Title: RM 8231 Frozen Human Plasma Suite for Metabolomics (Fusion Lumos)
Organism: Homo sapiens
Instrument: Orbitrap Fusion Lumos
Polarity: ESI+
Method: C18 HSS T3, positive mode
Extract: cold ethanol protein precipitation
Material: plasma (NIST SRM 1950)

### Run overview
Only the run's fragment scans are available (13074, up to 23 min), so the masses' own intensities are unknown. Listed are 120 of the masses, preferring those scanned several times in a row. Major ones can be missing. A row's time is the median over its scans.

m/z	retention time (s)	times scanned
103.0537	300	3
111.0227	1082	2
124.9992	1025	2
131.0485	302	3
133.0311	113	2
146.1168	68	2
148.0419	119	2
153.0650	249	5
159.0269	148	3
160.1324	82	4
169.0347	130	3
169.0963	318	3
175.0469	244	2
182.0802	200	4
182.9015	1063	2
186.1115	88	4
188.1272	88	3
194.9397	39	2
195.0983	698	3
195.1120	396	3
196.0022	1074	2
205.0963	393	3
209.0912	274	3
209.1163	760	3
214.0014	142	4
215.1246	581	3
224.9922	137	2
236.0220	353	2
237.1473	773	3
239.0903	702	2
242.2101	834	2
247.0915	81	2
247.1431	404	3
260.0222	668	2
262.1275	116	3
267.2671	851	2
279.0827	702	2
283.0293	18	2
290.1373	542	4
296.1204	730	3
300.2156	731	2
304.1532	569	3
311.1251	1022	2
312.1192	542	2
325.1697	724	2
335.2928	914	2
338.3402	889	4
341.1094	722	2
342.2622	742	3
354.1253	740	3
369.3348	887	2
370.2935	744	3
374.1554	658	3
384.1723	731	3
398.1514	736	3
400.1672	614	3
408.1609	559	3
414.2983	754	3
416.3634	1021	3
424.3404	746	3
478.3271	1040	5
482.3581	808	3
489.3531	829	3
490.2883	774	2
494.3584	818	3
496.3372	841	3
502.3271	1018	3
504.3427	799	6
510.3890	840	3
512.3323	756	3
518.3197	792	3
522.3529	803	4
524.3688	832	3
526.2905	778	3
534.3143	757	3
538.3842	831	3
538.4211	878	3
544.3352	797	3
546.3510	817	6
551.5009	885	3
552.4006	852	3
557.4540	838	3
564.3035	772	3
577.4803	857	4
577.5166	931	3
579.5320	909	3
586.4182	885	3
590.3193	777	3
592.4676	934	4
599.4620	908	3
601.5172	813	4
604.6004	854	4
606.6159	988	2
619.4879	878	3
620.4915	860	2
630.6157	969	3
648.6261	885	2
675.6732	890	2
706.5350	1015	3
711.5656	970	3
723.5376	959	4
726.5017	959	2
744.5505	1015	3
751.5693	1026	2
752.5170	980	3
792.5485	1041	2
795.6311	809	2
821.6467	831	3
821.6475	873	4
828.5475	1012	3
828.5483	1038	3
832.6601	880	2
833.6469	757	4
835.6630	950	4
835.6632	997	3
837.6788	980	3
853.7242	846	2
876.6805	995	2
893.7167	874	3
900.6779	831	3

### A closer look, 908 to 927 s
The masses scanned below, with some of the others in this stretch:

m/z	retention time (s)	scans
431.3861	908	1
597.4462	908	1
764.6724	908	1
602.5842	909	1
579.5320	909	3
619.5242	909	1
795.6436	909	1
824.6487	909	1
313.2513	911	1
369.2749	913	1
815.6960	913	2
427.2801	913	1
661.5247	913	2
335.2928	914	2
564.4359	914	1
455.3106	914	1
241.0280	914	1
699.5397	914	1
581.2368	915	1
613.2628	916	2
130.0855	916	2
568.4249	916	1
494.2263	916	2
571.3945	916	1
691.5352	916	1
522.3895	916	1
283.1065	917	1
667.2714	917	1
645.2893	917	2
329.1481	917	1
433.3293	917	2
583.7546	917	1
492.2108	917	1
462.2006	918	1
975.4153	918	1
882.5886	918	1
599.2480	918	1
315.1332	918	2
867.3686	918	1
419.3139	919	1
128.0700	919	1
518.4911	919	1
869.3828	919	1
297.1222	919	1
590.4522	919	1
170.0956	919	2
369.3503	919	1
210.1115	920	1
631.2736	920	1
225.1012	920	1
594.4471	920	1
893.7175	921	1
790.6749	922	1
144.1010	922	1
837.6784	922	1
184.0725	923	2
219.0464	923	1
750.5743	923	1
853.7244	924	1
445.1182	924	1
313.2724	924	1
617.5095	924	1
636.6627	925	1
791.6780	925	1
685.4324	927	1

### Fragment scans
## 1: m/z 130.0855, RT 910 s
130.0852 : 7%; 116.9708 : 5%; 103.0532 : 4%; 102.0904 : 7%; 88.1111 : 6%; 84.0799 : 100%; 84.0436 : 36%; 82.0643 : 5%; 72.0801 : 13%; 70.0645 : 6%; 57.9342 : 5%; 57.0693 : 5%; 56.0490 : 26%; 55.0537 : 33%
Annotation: The ion is C6H12NO2+. (p = 1.00).
Annotated peaks: 130.0852: C6H12NO2+ (precursor); 102.0904: C5H12NO+; 84.0799: C5H10N+; 84.0436: C4H6NO+; 82.0643: C5H8N+; 72.0801: C4H10N+; 70.0645: C4H8N+; 57.0693: C4H9+; 56.0490: C3H6N+; 55.0537: C4H7+

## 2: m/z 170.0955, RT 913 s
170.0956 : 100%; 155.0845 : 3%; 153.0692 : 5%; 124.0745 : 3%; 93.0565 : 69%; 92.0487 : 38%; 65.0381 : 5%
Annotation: The ion is C12H12N+. (p = 1.00). Class: Benzene and substituted derivatives.
Annotated peaks: 170.0956: C12H12N+ (precursor); 153.0692: C12H9+; 93.0565: C6H7N+•; 92.0487: C6H6N+; 65.0381: C5H5+

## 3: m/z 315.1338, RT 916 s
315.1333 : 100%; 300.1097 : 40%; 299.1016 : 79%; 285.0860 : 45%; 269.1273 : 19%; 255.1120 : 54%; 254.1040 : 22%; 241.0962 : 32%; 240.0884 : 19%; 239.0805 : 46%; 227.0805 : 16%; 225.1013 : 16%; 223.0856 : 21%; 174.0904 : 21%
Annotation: Likely formula C17H18N2O4 ([M+H]+, ion C17H19N2O4+). (p = 0.97).
Annotated peaks: 315.1333: C17H19N2O4+ (precursor); 269.1273: C16H17N2O2+; 254.1040: C15H14N2O2+•; 241.0962: C14H13N2O2+; 240.0884: C14H12N2O2+•; 239.0805: C14H11N2O2+; 227.0805: C13H11N2O2+; 225.1013: C14H13N2O+; 223.0856: C14H11N2O+; 174.0904: C11H12NO+

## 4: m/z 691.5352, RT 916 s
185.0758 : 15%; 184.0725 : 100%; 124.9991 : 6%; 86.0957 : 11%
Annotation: Likely formula C37H75N2O7P ([M+H]+, ion C37H76N2O7P+). (p = 0.79).
Annotated peaks: 184.0725: C5H15NO4P+; 124.9991: C2H6O4P+; 86.0957: C5H12N+

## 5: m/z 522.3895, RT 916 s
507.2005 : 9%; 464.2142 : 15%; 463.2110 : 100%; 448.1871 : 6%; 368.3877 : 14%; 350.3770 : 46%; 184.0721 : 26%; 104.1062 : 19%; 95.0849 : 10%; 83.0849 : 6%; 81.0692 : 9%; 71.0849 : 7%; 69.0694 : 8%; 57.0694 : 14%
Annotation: Likely formula C27H56NO6P ([M+H]+, ion C27H57NO6P+).

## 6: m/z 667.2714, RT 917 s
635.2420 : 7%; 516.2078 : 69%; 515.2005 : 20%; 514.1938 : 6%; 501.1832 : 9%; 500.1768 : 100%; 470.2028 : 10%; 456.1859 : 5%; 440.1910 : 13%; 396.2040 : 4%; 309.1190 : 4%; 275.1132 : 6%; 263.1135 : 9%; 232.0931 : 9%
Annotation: Best ion formula, uncertain: C35H40N4NaO8+. (p = 0.51).
Annotated peaks: 635.2420: C34H36N4NaO7+; 456.1859: C25H27N3NaO4+; 440.1910: C25H27N3NaO3+; 396.2040: C26H26N3O+; 309.1190: C16H18N2NaO3+; 275.1132: C16H16N2NaO+; 263.1135: C15H16N2NaO+; 232.0931: C11H15NNaO3+

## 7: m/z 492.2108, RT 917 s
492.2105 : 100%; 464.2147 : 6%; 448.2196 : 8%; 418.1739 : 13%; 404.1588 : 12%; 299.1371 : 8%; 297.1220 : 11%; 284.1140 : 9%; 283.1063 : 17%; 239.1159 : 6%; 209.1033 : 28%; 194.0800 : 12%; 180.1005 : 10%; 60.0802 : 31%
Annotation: Mass differences fit CO to 464.2147, CO2 to 448.2196. Formula candidates: C27H30N3O6+ 0.63. Top candidate: [M+H]+ of C27H29N3O6. Under C27H30N3O6+: fragment formulas: 464.2147 C26H30N3O5+, 448.2196 C26H30N3O4+, 418.1739 C24H24N3O4+, 299.1371 C17H19N2O3+, 297.1220 C17H17N2O3+, 283.1063 C16H15N2O3+, 239.1159 C15H15N2O+, 194.0800 C10H12NO3+, 180.1005 C10H14NO2+, 60.0802 C3H10N+.

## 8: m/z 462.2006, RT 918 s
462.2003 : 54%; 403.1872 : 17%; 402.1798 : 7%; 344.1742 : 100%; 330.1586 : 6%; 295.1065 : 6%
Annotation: Best ion formula, uncertain: C26H28N3O5+. May be an in-source fragment. (p = 0.71).
Annotated peaks: 462.2003: C26H28N3O5+ (precursor); 295.1065: C17H15N2O3+

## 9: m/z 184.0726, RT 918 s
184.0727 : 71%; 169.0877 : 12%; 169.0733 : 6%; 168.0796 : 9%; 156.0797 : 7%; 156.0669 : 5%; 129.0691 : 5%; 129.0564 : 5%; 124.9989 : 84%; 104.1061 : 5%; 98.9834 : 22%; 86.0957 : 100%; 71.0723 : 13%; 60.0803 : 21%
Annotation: The ion is C5H15NO4P+. May be an in-source fragment. (p = 1.00).
Annotated peaks: 184.0727: C5H15NO4P+ (precursor); 124.9989: C2H6O4P+; 104.1061: C5H14NO+; 98.9834: H4O4P+; 86.0957: C5H12N+; 60.0803: C3H10N+

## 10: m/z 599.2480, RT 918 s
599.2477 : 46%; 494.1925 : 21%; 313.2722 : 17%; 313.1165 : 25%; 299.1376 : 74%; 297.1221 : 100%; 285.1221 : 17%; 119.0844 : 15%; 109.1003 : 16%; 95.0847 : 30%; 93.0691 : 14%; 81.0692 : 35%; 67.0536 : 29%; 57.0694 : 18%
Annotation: Best ion formula, uncertain: C33H35N4O7+. This ion alone may not settle the call. (p = 0.83).
Annotated peaks: 599.2477: C33H35N4O7+ (precursor); 494.1925: C31H28NO5+; 313.1165: C17H17N2O4+; 299.1376: C17H19N2O3+; 297.1221: C17H17N2O3+; 285.1221: C16H17N2O3+; 119.0844: C9H11+; 109.1003: C8H13+; 95.0847: C7H11+; 93.0691: C7H9+; 81.0692: C6H9+; 67.0536: C5H7+; 57.0694: C4H9+

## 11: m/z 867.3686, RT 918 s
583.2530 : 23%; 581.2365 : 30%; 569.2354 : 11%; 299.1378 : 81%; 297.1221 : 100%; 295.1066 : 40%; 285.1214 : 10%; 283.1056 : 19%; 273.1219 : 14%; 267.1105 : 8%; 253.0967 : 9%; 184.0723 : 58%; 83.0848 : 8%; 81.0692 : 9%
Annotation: Low-mass fragments fit 83.0848 C6H11+, 81.0692 C6H9+.

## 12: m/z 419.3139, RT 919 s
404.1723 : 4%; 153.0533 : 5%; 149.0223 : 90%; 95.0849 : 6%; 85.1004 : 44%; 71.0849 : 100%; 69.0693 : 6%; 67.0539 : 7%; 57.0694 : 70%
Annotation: Level 4: C26H43O4+.
Annotated peaks: 153.0533: C8H9O3+; 149.0223: C8H5O3+; 95.0849: C7H11+; 85.1004: C6H13+; 71.0849: C5H11+; 69.0693: C5H9+; 67.0539: C5H7+; 57.0694: C4H9+

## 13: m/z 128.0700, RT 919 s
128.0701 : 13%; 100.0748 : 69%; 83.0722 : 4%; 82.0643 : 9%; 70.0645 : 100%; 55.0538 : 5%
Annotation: The ion is C6H10NO2+. (p = 0.99).
Annotated peaks: 128.0701: C6H10NO2+ (precursor); 100.0748: C5H10NO+; 82.0643: C5H8N+; 70.0645: C4H8N+; 55.0538: C4H7+
Chance of each structure for C6H9NO2 [M+H]+: 5,6,7,7a-tetrahydro-3H-pyrrolo[1,2-c][1,3]oxazol-1-one, O=C1OCN2CCCC12 0.21; not listed 0.79

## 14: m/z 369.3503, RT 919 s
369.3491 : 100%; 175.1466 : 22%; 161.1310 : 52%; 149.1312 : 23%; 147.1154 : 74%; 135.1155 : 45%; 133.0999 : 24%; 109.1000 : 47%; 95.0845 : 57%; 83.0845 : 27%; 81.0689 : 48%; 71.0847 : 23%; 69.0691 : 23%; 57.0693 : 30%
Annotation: The ion is C27H45+. (p = 1.00).
Annotated peaks: 369.3491: C27H45+ (precursor); 175.1466: C13H19+; 161.1310: C12H17+; 149.1312: C11H17+; 147.1154: C11H15+; 135.1155: C10H15+; 133.0999: C10H13+; 109.1000: C8H13+; 95.0845: C7H11+; 83.0845: C6H11+; 81.0689: C6H9+; 71.0847: C5H11+; 69.0691: C5H9+; 57.0693: C4H9+

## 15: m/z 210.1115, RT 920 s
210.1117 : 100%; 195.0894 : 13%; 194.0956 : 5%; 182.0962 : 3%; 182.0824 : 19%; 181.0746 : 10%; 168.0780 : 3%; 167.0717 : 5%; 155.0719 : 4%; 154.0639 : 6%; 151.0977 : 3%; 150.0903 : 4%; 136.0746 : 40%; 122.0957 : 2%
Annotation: Likely formula C11H15NO3 ([M+H]+, ion C11H16NO3+).

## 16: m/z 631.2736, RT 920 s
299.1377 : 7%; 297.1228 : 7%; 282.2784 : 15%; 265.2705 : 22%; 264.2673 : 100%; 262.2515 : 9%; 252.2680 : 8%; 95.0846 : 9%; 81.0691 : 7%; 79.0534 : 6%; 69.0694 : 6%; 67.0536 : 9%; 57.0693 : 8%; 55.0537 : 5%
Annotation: Best ion formula, uncertain: C34H39N4O8+. This ion alone may not settle the call.

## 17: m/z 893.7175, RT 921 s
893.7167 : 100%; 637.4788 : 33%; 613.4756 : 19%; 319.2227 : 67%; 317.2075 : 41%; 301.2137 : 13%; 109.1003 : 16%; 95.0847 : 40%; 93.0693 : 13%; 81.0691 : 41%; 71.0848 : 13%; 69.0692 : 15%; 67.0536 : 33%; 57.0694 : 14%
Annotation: Low-mass fragments fit 109.1003 C8H13+, 95.0847 C7H11+, 93.0693 C7H9+, 81.0691 C6H9+, 71.0848 C5H11+, 69.0692 C5H9+, 67.0536 C5H7+, 57.0694 C4H9+.

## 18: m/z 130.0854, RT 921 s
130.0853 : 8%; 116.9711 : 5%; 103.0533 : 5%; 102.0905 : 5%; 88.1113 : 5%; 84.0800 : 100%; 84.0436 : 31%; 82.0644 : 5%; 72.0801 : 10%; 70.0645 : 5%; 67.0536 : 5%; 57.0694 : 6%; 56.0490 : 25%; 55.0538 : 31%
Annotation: The ion is C6H12NO2+. (p = 1.00).
Annotated peaks: 130.0853: C6H12NO2+ (precursor); 102.0905: C5H12NO+; 84.0800: C5H10N+; 84.0436: C4H6NO+; 82.0644: C5H8N+; 72.0801: C4H10N+; 70.0645: C4H8N+; 67.0536: C5H7+; 57.0694: C4H9+; 56.0490: C3H6N+; 55.0538: C4H7+

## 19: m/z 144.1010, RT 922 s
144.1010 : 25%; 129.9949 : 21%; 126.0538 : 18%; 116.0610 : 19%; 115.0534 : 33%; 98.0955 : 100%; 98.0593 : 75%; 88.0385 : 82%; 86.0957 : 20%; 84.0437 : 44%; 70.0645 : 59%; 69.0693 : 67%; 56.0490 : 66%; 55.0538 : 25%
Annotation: The ion is C7H14NO2+. (p = 0.99).
Annotated peaks: 144.1010: C7H14NO2+ (precursor); 98.0955: C6H12N+; 98.0593: C5H8NO+; 88.0385: C3H6NO2+; 86.0957: C5H12N+; 84.0437: C4H6NO+; 70.0645: C4H8N+; 69.0693: C5H9+; 56.0490: C3H6N+; 55.0538: C4H7+

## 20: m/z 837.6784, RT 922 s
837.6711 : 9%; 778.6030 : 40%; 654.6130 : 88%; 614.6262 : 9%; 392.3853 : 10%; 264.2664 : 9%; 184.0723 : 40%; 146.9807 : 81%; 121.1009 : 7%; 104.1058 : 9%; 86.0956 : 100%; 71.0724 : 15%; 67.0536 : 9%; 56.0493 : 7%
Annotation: Probably SM 42:1;O2, C47H95N2O6P, as [M+Na]+. (p = 0.80).
Annotated peaks: 837.6711: C47H95N2NaO6P+ (precursor); 778.6030: C44H86NNaO6P+; 392.3853: C26H50NO+; 264.2664: C18H34N+; 146.9807: C2H5NaO4P+; 121.1009: C9H13+; 104.1058: C5H14NO+; 86.0956: C5H12N+; 67.0536: C5H7+; 56.0493: C3H6N+

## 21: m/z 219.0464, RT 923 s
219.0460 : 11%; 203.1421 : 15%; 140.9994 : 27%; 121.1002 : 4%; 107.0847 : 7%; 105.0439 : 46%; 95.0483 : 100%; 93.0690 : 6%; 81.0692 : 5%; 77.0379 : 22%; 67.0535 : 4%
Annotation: C12H10O2S, seen as [M+H]+; assigned to Diphenylsulfone, O=S(=O)(c1ccccc1)c1ccccc1. (p = 0.94).
Annotated peaks: 219.0460: C12H11O2S+ (precursor); 140.9994: C6H5O2S+ (piece *S(=O)(=O)c1ccccc1); 95.0483: C6H7O+; 77.0379: C6H5+ phenyl; 67.0535: C5H7+
Chance of each structure for C12H10O2S [M+H]+: Diphenylsulfone, O=S(=O)(c1ccccc1)c1ccccc1 0.94; not listed 0.06

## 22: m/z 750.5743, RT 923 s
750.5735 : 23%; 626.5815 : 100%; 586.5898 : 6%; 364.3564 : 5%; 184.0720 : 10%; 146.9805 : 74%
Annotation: Formula candidates: C42H82NNaO6P+ 0.24.

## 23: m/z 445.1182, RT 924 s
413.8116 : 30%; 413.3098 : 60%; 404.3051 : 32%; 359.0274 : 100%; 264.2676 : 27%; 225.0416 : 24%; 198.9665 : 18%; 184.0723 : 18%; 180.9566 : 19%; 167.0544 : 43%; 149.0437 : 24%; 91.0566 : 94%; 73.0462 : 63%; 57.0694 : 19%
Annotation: Likely siloxane background ion. (p = 0.56)

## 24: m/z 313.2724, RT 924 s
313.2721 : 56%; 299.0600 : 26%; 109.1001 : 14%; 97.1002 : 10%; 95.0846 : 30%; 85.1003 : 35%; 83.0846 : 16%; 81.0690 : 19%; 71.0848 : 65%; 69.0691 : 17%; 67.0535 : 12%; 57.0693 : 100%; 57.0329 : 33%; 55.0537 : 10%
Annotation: Lipid MG 16:0 (C19H38O4, [M+H-H2O]+); chains and positions are not fixed. (p = 0.91).
Annotated peaks: 313.2721: C19H37O3+ (precursor); 109.1001: C8H13+; 97.1002: C7H13+; 95.0846: C7H11+; 85.1003: C6H13+; 83.0846: C6H11+; 81.0690: C6H9+; 71.0848: C5H11+; 69.0691: C5H9+; 67.0535: C5H7+; 57.0693: C4H9+; 57.0329: C3H5O+; 55.0537: C4H7+

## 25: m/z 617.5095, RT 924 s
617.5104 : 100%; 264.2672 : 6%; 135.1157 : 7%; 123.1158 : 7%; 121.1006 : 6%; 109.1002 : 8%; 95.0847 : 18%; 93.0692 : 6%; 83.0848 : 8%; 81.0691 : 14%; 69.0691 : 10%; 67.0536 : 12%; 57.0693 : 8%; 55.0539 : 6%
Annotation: Best ion formula, uncertain: C39H69O5+. (p = 0.70).
Annotated peaks: 617.5104: C39H69O5+ (precursor); 135.1157: C10H15+; 123.1158: C9H15+; 121.1006: C9H13+; 109.1002: C8H13+; 95.0847: C7H11+; 93.0692: C7H9+; 83.0848: C6H11+; 81.0691: C6H9+; 69.0691: C5H9+; 67.0536: C5H7+; 57.0693: C4H9+; 55.0539: C4H7+

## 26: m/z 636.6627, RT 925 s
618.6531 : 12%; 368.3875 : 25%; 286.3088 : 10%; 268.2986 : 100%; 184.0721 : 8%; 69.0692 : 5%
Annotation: Tentatively N-[(2S,3R)-3-hydroxyoctadecan-2-yl]tetracosanamide, CCCCCCCCCCCCCCCCCCCCCCCC(=O)NC(C)C(O)CCCCCCCCCCCCCCC or a related isomer (C42H85NO2, [M+H]+). (p = 0.58).
Annotated peaks: 286.3088: C18H40NO+; 268.2986: C18H38N+; 69.0692: C5H9+

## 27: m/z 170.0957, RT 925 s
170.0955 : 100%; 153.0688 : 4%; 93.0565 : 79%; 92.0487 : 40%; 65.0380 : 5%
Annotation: The ion is C12H12N+. (p = 1.00).
Annotated peaks: 170.0955: C12H12N+ (precursor); 153.0688: C12H9+; 93.0565: C6H7N+•; 92.0487: C6H6N+; 65.0380: C5H5+

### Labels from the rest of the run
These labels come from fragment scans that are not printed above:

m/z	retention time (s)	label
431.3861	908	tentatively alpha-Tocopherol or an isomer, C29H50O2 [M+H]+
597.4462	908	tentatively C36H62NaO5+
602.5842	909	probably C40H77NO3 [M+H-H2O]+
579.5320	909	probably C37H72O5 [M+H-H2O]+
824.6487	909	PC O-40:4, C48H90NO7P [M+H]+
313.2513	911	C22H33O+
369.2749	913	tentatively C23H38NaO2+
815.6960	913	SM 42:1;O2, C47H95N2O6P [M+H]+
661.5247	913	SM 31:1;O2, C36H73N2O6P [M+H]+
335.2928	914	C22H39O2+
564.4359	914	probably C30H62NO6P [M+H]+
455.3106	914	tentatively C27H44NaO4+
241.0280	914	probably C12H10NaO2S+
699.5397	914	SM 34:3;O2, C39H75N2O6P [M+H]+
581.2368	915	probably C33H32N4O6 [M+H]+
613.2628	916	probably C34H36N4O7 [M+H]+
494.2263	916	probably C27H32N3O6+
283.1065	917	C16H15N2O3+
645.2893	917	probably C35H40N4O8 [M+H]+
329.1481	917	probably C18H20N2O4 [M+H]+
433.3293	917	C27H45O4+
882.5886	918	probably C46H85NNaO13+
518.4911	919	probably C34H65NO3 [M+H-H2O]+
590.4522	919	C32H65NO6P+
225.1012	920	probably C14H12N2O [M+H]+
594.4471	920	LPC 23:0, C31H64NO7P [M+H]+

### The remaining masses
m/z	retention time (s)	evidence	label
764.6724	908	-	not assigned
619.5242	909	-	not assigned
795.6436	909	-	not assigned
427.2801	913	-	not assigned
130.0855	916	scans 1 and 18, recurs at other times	C6H12NO2+ (perhaps background, or a peak's tail)
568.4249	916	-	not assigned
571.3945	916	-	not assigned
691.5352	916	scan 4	probably C37H75N2O7P [M+H]+
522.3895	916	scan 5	probably C27H56NO6P [M+H]+
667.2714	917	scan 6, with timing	probably [M+Na]+ of the molecule that gives 645.2893 (C35H40N4O8)
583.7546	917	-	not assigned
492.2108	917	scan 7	not assigned
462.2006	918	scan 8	tentatively C26H28N3O5+
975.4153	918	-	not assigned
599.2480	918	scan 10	tentatively C33H35N4O7+
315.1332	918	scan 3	probably C17H18N2O4 [M+H]+
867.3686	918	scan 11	not assigned
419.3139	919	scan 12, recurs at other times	C26H43O4+ (perhaps background, or a peak's tail)
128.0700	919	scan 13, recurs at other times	C6H10NO2+ (perhaps background, or a peak's tail)
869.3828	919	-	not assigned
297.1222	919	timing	probably [M+H-H2O]+ of the molecule that gives 315.1332 (C17H18N2O4)
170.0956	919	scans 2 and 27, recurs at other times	C12H12N+ (perhaps background, or a peak's tail)
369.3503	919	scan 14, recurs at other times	C27H45+ (perhaps background, or a peak's tail)
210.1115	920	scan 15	probably C11H15NO3 [M+H]+
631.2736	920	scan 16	tentatively C34H39N4O8+
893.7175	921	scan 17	not assigned
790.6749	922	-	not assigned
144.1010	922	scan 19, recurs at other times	C7H14NO2+ (perhaps background, or a peak's tail)
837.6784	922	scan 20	likely SM 42:1;O2, C47H95N2O6P [M+Na]+
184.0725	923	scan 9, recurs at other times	C5H15NO4P+ (perhaps background, or a peak's tail)
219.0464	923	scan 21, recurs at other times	Diphenylsulfone, C12H10O2S [M+H]+, usually a lab contaminant (perhaps background, or a peak's tail)
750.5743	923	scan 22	not assigned
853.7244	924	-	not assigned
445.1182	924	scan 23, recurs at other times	probably a siloxane background ion (perhaps background, or a peak's tail)
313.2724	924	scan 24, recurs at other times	MG 16:0, C19H38O4 [M+H-H2O]+ (perhaps background, or a peak's tail)
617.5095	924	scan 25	tentatively C39H69O5+
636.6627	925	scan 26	tentatively N-[(2S,3R)-3-hydroxyoctadecan-2-yl]tetracosanamide or an isomer, C42H85NO2 [M+H]+
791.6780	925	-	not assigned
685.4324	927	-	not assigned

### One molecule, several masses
- At 917 s, 2 masses probably come from one molecule, C35H40N4O8: 645.2893 [M+H]+ and 667.2714 [M+Na]+.
- At 918 s, 2 masses probably come from one molecule, C17H18N2O4: 315.1332 [M+H]+ and 297.1222 [M+H-H2O]+.